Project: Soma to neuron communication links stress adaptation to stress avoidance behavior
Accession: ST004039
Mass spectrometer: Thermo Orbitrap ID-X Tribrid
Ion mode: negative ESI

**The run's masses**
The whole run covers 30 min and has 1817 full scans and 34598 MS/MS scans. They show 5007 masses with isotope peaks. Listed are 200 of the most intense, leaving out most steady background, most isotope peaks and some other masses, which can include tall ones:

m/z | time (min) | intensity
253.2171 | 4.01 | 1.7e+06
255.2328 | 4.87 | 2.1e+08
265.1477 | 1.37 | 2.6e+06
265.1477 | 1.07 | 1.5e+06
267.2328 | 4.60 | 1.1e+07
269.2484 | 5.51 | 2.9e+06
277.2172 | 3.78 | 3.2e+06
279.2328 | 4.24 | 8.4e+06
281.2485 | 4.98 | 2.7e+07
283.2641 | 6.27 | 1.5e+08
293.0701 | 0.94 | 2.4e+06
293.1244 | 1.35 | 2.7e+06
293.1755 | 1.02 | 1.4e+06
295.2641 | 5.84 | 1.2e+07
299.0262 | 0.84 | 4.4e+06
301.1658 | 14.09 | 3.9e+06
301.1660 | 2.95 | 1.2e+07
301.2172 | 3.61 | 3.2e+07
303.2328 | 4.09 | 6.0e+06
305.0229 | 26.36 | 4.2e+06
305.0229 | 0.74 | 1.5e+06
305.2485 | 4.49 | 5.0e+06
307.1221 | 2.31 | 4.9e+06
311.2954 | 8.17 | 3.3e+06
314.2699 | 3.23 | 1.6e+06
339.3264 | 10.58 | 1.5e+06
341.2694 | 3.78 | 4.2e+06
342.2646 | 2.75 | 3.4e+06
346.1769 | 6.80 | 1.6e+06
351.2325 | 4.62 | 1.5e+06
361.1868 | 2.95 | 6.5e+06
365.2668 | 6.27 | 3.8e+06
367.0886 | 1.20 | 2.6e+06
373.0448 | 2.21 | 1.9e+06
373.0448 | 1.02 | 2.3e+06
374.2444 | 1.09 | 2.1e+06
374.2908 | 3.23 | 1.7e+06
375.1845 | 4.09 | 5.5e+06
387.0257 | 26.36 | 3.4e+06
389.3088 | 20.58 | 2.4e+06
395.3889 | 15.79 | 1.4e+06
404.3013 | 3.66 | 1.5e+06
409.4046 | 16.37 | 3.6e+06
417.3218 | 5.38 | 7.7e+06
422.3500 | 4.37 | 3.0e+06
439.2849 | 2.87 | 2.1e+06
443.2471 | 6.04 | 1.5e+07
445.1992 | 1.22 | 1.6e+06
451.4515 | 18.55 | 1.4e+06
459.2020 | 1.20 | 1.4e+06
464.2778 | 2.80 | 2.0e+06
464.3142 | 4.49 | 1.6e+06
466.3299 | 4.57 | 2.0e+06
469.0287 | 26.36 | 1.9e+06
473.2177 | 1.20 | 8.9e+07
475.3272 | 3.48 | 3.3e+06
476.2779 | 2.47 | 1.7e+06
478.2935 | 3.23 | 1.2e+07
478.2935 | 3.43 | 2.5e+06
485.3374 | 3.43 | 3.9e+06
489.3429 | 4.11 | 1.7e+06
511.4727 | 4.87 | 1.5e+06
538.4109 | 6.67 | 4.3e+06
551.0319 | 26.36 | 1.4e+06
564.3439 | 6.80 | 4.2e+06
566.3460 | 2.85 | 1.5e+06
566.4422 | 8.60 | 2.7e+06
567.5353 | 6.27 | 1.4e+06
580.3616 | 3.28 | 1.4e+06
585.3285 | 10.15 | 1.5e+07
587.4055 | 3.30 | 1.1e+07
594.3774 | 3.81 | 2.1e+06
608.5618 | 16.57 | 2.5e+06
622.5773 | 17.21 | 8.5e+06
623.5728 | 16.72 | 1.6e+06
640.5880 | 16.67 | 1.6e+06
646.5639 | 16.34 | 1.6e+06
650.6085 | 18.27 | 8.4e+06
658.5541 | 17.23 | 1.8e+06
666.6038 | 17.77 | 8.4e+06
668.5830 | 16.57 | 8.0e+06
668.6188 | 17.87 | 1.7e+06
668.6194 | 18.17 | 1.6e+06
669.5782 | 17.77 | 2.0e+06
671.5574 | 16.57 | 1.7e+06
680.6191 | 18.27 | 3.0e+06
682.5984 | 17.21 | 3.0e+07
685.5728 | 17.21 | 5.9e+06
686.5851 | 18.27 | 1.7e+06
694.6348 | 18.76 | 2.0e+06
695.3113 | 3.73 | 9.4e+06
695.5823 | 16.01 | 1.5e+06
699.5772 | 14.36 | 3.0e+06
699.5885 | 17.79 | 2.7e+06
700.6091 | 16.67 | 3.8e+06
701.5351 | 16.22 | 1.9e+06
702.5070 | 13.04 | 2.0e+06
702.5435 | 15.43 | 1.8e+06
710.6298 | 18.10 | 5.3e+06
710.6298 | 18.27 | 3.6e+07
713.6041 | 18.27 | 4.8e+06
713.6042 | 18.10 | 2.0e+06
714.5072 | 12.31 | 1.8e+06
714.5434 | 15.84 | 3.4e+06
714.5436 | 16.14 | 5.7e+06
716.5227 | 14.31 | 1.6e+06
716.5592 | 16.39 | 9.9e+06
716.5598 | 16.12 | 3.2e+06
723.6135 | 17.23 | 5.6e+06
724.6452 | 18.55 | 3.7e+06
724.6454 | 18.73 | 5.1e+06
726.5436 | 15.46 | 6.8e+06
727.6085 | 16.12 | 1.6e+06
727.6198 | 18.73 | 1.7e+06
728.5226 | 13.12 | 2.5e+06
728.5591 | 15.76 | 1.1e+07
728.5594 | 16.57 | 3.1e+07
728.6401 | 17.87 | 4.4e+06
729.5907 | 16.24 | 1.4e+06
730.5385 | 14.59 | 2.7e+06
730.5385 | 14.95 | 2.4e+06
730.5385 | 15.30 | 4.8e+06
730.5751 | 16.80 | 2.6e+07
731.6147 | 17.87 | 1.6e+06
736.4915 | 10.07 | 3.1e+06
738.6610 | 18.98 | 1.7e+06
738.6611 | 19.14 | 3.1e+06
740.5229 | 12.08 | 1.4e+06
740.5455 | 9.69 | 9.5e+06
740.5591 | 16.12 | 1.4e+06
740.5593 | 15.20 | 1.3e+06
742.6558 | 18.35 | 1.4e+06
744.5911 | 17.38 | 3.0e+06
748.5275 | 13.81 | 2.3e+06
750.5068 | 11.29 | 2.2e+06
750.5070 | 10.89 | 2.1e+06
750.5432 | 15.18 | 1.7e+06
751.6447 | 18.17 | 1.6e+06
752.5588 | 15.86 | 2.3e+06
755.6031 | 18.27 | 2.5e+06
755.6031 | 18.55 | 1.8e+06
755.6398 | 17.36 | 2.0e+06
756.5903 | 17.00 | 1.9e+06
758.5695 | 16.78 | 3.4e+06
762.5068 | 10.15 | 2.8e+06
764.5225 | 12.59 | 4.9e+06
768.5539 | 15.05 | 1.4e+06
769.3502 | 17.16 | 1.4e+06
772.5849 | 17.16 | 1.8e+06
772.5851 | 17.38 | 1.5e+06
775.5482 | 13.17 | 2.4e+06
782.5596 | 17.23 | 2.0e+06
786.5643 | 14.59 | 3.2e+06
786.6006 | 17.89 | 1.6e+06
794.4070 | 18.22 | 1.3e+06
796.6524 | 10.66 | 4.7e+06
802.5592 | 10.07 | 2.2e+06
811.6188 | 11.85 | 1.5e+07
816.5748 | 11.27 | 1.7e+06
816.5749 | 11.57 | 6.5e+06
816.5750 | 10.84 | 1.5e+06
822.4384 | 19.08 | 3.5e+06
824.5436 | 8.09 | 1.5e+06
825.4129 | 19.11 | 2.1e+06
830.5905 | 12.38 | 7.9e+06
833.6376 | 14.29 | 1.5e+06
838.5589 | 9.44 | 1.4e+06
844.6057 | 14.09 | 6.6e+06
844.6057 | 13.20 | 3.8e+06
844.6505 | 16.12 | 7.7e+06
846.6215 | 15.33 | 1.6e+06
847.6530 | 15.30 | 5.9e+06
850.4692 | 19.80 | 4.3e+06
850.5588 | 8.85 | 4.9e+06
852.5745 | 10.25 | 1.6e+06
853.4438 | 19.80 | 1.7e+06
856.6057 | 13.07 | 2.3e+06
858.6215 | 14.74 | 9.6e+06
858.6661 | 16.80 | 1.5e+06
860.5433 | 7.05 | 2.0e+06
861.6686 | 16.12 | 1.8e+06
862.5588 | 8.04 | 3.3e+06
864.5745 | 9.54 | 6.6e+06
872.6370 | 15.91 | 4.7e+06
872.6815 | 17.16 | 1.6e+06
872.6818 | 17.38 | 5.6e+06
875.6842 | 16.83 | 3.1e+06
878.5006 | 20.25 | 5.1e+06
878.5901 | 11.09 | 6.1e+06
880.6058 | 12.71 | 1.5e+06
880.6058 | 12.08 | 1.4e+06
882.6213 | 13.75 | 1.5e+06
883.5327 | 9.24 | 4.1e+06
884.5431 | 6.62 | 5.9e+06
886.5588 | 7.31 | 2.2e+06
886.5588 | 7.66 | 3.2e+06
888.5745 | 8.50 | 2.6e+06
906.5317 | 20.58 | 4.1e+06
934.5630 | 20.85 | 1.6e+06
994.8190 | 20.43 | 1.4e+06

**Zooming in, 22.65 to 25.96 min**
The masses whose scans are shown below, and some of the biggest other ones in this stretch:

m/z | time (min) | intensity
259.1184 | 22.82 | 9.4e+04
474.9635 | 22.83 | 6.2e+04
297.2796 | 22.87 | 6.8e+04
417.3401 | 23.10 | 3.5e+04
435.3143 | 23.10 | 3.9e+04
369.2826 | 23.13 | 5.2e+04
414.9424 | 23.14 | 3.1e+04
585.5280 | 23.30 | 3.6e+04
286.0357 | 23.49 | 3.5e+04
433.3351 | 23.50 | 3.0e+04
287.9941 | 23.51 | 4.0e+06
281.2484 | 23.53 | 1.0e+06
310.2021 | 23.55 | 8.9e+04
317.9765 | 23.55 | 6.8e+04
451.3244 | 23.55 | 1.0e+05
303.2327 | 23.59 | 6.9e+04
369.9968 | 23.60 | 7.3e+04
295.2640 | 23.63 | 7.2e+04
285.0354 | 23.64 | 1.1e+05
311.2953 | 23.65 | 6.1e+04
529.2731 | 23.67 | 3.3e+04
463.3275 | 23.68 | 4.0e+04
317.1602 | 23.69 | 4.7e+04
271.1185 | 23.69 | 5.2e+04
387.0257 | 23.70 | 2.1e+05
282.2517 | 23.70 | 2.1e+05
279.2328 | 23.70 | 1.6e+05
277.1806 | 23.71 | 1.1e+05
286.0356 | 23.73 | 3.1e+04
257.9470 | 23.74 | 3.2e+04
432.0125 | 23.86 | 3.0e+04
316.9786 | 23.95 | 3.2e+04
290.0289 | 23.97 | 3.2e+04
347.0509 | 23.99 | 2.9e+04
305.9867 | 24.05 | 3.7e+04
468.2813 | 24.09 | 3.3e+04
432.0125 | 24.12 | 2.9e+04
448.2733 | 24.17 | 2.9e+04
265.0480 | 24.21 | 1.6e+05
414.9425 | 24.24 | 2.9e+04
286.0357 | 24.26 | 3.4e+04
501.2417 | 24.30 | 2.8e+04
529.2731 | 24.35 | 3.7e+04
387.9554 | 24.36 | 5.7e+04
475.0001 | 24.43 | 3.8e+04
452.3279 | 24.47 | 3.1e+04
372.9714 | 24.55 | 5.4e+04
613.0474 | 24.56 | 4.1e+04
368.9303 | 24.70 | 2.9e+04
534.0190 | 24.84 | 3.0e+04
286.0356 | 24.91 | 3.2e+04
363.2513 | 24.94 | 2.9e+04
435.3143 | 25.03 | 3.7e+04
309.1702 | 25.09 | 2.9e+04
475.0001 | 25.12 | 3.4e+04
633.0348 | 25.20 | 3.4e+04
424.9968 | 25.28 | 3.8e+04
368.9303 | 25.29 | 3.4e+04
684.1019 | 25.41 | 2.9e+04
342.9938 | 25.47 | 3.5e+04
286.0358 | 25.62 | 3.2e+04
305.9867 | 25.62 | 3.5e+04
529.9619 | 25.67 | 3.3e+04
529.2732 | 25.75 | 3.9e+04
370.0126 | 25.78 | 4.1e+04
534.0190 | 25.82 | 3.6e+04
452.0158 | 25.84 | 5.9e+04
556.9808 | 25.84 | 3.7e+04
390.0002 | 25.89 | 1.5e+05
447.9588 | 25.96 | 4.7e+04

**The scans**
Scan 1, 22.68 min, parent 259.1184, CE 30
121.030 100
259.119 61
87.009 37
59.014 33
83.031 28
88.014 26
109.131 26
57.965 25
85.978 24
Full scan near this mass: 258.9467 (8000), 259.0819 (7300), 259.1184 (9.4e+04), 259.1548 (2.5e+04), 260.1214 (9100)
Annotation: Composition C12H19O6-; not identified further. This scan alone may not settle the call. Estimated probability 0.91.
Fragment ions:
- 259.119 = precursor
- 121.030 = C7H5O2-
- 87.009 = C3H3O3-
- 59.014 = C2H3O2-

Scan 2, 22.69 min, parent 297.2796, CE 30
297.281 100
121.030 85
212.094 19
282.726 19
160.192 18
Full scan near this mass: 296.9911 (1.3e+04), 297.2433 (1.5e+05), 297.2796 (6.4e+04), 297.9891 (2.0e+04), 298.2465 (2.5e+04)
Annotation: Composition C19H37O2-; not identified further. The spectrum may be mixed.

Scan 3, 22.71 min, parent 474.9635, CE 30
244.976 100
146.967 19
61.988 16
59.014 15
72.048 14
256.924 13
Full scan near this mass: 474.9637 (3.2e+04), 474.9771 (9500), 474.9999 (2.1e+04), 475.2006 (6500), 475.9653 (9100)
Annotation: Likely inorganic or metal-containing ion. Estimated probability 0.80. The spectrum may be mixed.

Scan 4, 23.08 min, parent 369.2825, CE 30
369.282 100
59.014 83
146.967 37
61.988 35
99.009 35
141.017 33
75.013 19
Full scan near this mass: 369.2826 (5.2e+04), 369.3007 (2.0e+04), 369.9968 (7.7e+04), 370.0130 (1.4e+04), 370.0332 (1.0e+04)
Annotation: Not annotated. The spectrum may be mixed.

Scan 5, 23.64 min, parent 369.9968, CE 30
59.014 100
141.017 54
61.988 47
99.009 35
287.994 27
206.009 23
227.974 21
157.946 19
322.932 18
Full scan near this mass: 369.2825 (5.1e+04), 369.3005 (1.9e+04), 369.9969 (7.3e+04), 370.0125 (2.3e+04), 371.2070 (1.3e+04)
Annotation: Likely magnesium adduct ion: MgC16H9NO6Cl-. Estimated probability 0.51. The spectrum may be mixed.

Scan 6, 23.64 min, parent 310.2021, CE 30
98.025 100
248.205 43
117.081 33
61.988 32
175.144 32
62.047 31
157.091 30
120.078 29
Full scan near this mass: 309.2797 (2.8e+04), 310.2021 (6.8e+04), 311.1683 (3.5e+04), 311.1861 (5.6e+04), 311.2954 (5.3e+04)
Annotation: Composition C17H28NO4-; not identified further. This scan alone may not settle the call.

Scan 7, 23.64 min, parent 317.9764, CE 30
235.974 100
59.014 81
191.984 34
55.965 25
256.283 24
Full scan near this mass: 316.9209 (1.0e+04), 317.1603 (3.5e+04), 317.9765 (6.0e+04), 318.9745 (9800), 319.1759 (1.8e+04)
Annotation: Likely salt cluster ion: C6H11NO8PNaK-. This scan alone may not settle the call. Estimated probability 0.93.

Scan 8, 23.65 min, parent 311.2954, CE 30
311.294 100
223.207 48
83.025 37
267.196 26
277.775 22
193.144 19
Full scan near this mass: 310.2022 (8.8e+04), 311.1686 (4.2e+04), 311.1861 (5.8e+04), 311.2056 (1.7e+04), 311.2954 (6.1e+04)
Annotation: Tentative composition C20H39O2-. The spectrum may be mixed.

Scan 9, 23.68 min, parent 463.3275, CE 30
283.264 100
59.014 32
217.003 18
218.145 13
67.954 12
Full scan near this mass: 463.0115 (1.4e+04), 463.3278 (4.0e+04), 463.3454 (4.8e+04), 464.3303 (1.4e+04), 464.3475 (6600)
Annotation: Composition C24H47O8-; not identified further. This ion alone may not settle the call. Estimated probability 0.92.
Fragment ions:
- 283.264 = C18H35O2-
- 59.014 = C2H3O2-

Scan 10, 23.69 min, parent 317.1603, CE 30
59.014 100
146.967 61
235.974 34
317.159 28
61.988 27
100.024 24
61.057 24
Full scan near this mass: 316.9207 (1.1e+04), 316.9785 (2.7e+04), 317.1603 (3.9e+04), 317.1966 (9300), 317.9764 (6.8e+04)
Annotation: Tentative composition C15H25O7-. This scan alone may not settle the call. Some main peaks are unassigned, so the spectrum may be mixed. The spectrum may be mixed.

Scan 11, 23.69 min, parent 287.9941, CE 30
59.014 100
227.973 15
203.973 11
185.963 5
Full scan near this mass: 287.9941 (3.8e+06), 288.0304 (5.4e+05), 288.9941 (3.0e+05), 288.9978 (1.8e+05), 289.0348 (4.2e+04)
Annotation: Neutral losses: C2H4O2 to 227.973. Ranked ion formulas (unconfirmed): C8H8N3O5P2- 0.62; C6H11NO8PS- 0.12. If right, neutral C8H9N3O5P2, [M-H]-. Assuming C8H8N3O5P2-: peaks explained: 227.973 C6H4N3O3P2-, 203.973 C4H4N3O3P2-, 59.014 C2H3O2-.

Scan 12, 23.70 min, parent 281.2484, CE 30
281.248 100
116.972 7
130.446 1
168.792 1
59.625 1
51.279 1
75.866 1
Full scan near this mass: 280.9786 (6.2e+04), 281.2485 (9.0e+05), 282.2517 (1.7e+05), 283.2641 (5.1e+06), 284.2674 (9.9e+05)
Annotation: Tentative composition C18H33O2-. This scan alone may not settle the call.

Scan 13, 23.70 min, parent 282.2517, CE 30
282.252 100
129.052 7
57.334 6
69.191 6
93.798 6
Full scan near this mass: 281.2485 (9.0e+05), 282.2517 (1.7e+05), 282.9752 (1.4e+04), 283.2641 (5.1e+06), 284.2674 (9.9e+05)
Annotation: Tentative composition C18H33O2-. What was isolated is the M+1 isotope of that ion.

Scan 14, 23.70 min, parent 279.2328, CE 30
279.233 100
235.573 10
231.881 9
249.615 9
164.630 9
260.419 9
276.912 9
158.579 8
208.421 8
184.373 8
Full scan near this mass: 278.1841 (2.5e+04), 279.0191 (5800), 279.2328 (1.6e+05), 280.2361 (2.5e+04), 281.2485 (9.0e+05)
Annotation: Composition C18H31O2-; not identified further. This scan alone may not settle the call.

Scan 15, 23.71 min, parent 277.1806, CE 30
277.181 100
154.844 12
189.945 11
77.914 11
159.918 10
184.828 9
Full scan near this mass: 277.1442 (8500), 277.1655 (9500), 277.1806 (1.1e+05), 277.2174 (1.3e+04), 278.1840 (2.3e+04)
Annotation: Tentative composition C17H25O3-. This scan alone may not settle the call.

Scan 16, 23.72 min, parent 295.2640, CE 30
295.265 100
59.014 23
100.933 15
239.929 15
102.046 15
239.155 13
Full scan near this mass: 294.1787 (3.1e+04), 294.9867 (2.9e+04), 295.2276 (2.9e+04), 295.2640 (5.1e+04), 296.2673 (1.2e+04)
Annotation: Composition C19H35O2-; not identified further. This scan alone may not settle the call. The spectrum may be mixed.

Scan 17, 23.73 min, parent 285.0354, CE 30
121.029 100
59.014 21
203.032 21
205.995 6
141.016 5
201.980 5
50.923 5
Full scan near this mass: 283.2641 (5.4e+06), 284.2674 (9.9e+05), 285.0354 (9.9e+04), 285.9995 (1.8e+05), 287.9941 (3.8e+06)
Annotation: Ranked ion formulas (unconfirmed): C10H9N2O8- 0.15. The spectrum may be mixed.

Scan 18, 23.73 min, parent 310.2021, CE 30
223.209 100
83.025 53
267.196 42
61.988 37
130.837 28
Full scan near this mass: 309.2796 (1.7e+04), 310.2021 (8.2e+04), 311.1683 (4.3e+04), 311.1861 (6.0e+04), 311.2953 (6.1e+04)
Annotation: Composition C17H28NO4-; not identified further. This scan alone may not settle the call. Some main peaks are unassigned, so the spectrum may be mixed.

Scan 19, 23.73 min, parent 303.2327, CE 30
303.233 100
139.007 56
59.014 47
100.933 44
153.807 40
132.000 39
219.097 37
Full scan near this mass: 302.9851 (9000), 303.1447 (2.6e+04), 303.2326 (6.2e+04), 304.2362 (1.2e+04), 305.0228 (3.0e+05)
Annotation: Tentative composition C20H31O2-. This scan alone may not settle the call. Some main peaks are unassigned, so the spectrum may be mixed. The spectrum may be mixed.

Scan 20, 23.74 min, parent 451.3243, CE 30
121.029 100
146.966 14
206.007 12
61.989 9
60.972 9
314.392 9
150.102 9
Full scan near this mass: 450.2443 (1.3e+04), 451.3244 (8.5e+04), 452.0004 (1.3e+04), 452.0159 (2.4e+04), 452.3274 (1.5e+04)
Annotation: Ranked ion formulas (unconfirmed): C27H47O3S- 0.11.

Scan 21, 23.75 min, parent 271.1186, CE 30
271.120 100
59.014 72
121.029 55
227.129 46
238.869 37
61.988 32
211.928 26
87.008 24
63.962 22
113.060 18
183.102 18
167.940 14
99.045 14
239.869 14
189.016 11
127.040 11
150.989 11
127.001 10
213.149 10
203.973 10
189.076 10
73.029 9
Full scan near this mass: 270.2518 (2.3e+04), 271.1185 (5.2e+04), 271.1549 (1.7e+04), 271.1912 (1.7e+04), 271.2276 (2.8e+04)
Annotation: Tentative composition C13H19O6-. The call may need more than this one scan. Estimated probability 0.76. The spectrum may be mixed.
Fragment ions:
- 271.120 = precursor
- 227.129 = C12H19O4-
- 189.076 = C8H13O5-
- 127.040 = C6H7O3-
- 121.029 = C7H5O2-
- 113.060 = C6H9O2-
- 99.045 = C5H7O2-
- 87.008 = C3H3O3-
- 73.029 = C3H5O2-
- 59.014 = C2H3O2-

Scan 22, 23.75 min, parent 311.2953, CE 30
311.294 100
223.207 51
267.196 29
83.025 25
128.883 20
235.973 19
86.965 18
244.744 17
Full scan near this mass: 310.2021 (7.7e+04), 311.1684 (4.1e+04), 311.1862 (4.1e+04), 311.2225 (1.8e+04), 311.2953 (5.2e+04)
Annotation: Likely formula C20H40O2 ([M-H]-, ion C20H39O2-). The spectrum may be mixed.

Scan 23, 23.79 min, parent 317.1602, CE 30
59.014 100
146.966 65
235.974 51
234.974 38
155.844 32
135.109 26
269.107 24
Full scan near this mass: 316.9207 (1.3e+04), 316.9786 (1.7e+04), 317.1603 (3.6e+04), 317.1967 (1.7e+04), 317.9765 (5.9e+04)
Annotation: Tentative composition C15H25O7-. This scan alone may not settle the call. Some main peaks are unassigned, so the spectrum may be mixed. The spectrum may be mixed.

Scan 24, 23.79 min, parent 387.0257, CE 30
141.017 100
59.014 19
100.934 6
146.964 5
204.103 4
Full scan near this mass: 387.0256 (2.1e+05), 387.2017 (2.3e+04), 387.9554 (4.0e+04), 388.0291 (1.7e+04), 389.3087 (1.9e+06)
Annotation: Likely salt cluster ion: C10H15O10Na4-. Estimated probability 0.86.

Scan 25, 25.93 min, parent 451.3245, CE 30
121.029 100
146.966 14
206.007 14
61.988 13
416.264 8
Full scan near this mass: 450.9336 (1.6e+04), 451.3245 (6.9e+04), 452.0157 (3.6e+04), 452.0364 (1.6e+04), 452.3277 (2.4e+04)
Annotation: Ranked ion formulas (unconfirmed): C27H47O3S- 0.12. The spectrum may be mixed.

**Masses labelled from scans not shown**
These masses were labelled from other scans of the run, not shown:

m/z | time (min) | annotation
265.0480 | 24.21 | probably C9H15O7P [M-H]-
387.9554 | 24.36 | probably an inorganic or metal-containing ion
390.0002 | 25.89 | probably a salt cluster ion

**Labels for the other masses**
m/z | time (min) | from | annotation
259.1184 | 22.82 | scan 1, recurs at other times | probably C12H19O6- (perhaps background, or a peak's tail)
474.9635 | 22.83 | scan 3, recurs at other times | probably an inorganic or metal-containing ion (perhaps background, or a peak's tail)
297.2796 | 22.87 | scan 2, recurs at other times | probably C19H37O2- (the spectrum may be mixed) (perhaps background, or a peak's tail)
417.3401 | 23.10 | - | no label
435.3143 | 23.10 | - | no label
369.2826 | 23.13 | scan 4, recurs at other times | no label (perhaps background, or a peak's tail)
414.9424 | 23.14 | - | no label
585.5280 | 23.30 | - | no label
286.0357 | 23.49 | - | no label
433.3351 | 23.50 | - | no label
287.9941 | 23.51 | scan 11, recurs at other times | no label (perhaps background, or a peak's tail)
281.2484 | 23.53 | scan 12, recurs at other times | tentatively C18H33O2- (perhaps background, or a peak's tail)
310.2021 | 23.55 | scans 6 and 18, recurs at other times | probably C17H28NO4- (perhaps background, or a peak's tail)
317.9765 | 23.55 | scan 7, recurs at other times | probably a salt cluster ion (perhaps background, or a peak's tail)
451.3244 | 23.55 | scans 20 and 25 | no label
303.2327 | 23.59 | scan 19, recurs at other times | tentatively C20H31O2- (the spectrum may be mixed) (perhaps background, or a peak's tail)
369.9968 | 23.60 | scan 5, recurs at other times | probably a magnesium adduct ion (perhaps background, or a peak's tail)
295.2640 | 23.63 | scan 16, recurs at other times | probably C19H35O2- (the spectrum may be mixed) (perhaps background, or a peak's tail)
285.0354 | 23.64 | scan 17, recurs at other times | no label (perhaps background, or a peak's tail)
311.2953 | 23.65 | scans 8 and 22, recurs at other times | probably C20H40O2 [M-H]- (the spectrum may be mixed) (perhaps background, or a peak's tail)
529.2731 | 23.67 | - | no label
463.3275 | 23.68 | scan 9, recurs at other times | probably C24H47O8- (perhaps background, or a peak's tail)
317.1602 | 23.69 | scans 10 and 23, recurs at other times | tentatively C15H25O7- (the spectrum may be mixed) (perhaps background, or a peak's tail)
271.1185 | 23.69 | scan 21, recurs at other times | tentatively C13H19O6- (the spectrum may be mixed) (perhaps background, or a peak's tail)
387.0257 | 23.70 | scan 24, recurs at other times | probably a salt cluster ion (perhaps background, or a peak's tail)
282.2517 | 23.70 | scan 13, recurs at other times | perhaps an isotope peak of C18H33O2- (perhaps background, or a peak's tail)
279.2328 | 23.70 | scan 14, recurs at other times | probably C18H31O2- (perhaps background, or a peak's tail)
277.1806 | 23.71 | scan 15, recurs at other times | tentatively C17H25O3- (perhaps background, or a peak's tail)
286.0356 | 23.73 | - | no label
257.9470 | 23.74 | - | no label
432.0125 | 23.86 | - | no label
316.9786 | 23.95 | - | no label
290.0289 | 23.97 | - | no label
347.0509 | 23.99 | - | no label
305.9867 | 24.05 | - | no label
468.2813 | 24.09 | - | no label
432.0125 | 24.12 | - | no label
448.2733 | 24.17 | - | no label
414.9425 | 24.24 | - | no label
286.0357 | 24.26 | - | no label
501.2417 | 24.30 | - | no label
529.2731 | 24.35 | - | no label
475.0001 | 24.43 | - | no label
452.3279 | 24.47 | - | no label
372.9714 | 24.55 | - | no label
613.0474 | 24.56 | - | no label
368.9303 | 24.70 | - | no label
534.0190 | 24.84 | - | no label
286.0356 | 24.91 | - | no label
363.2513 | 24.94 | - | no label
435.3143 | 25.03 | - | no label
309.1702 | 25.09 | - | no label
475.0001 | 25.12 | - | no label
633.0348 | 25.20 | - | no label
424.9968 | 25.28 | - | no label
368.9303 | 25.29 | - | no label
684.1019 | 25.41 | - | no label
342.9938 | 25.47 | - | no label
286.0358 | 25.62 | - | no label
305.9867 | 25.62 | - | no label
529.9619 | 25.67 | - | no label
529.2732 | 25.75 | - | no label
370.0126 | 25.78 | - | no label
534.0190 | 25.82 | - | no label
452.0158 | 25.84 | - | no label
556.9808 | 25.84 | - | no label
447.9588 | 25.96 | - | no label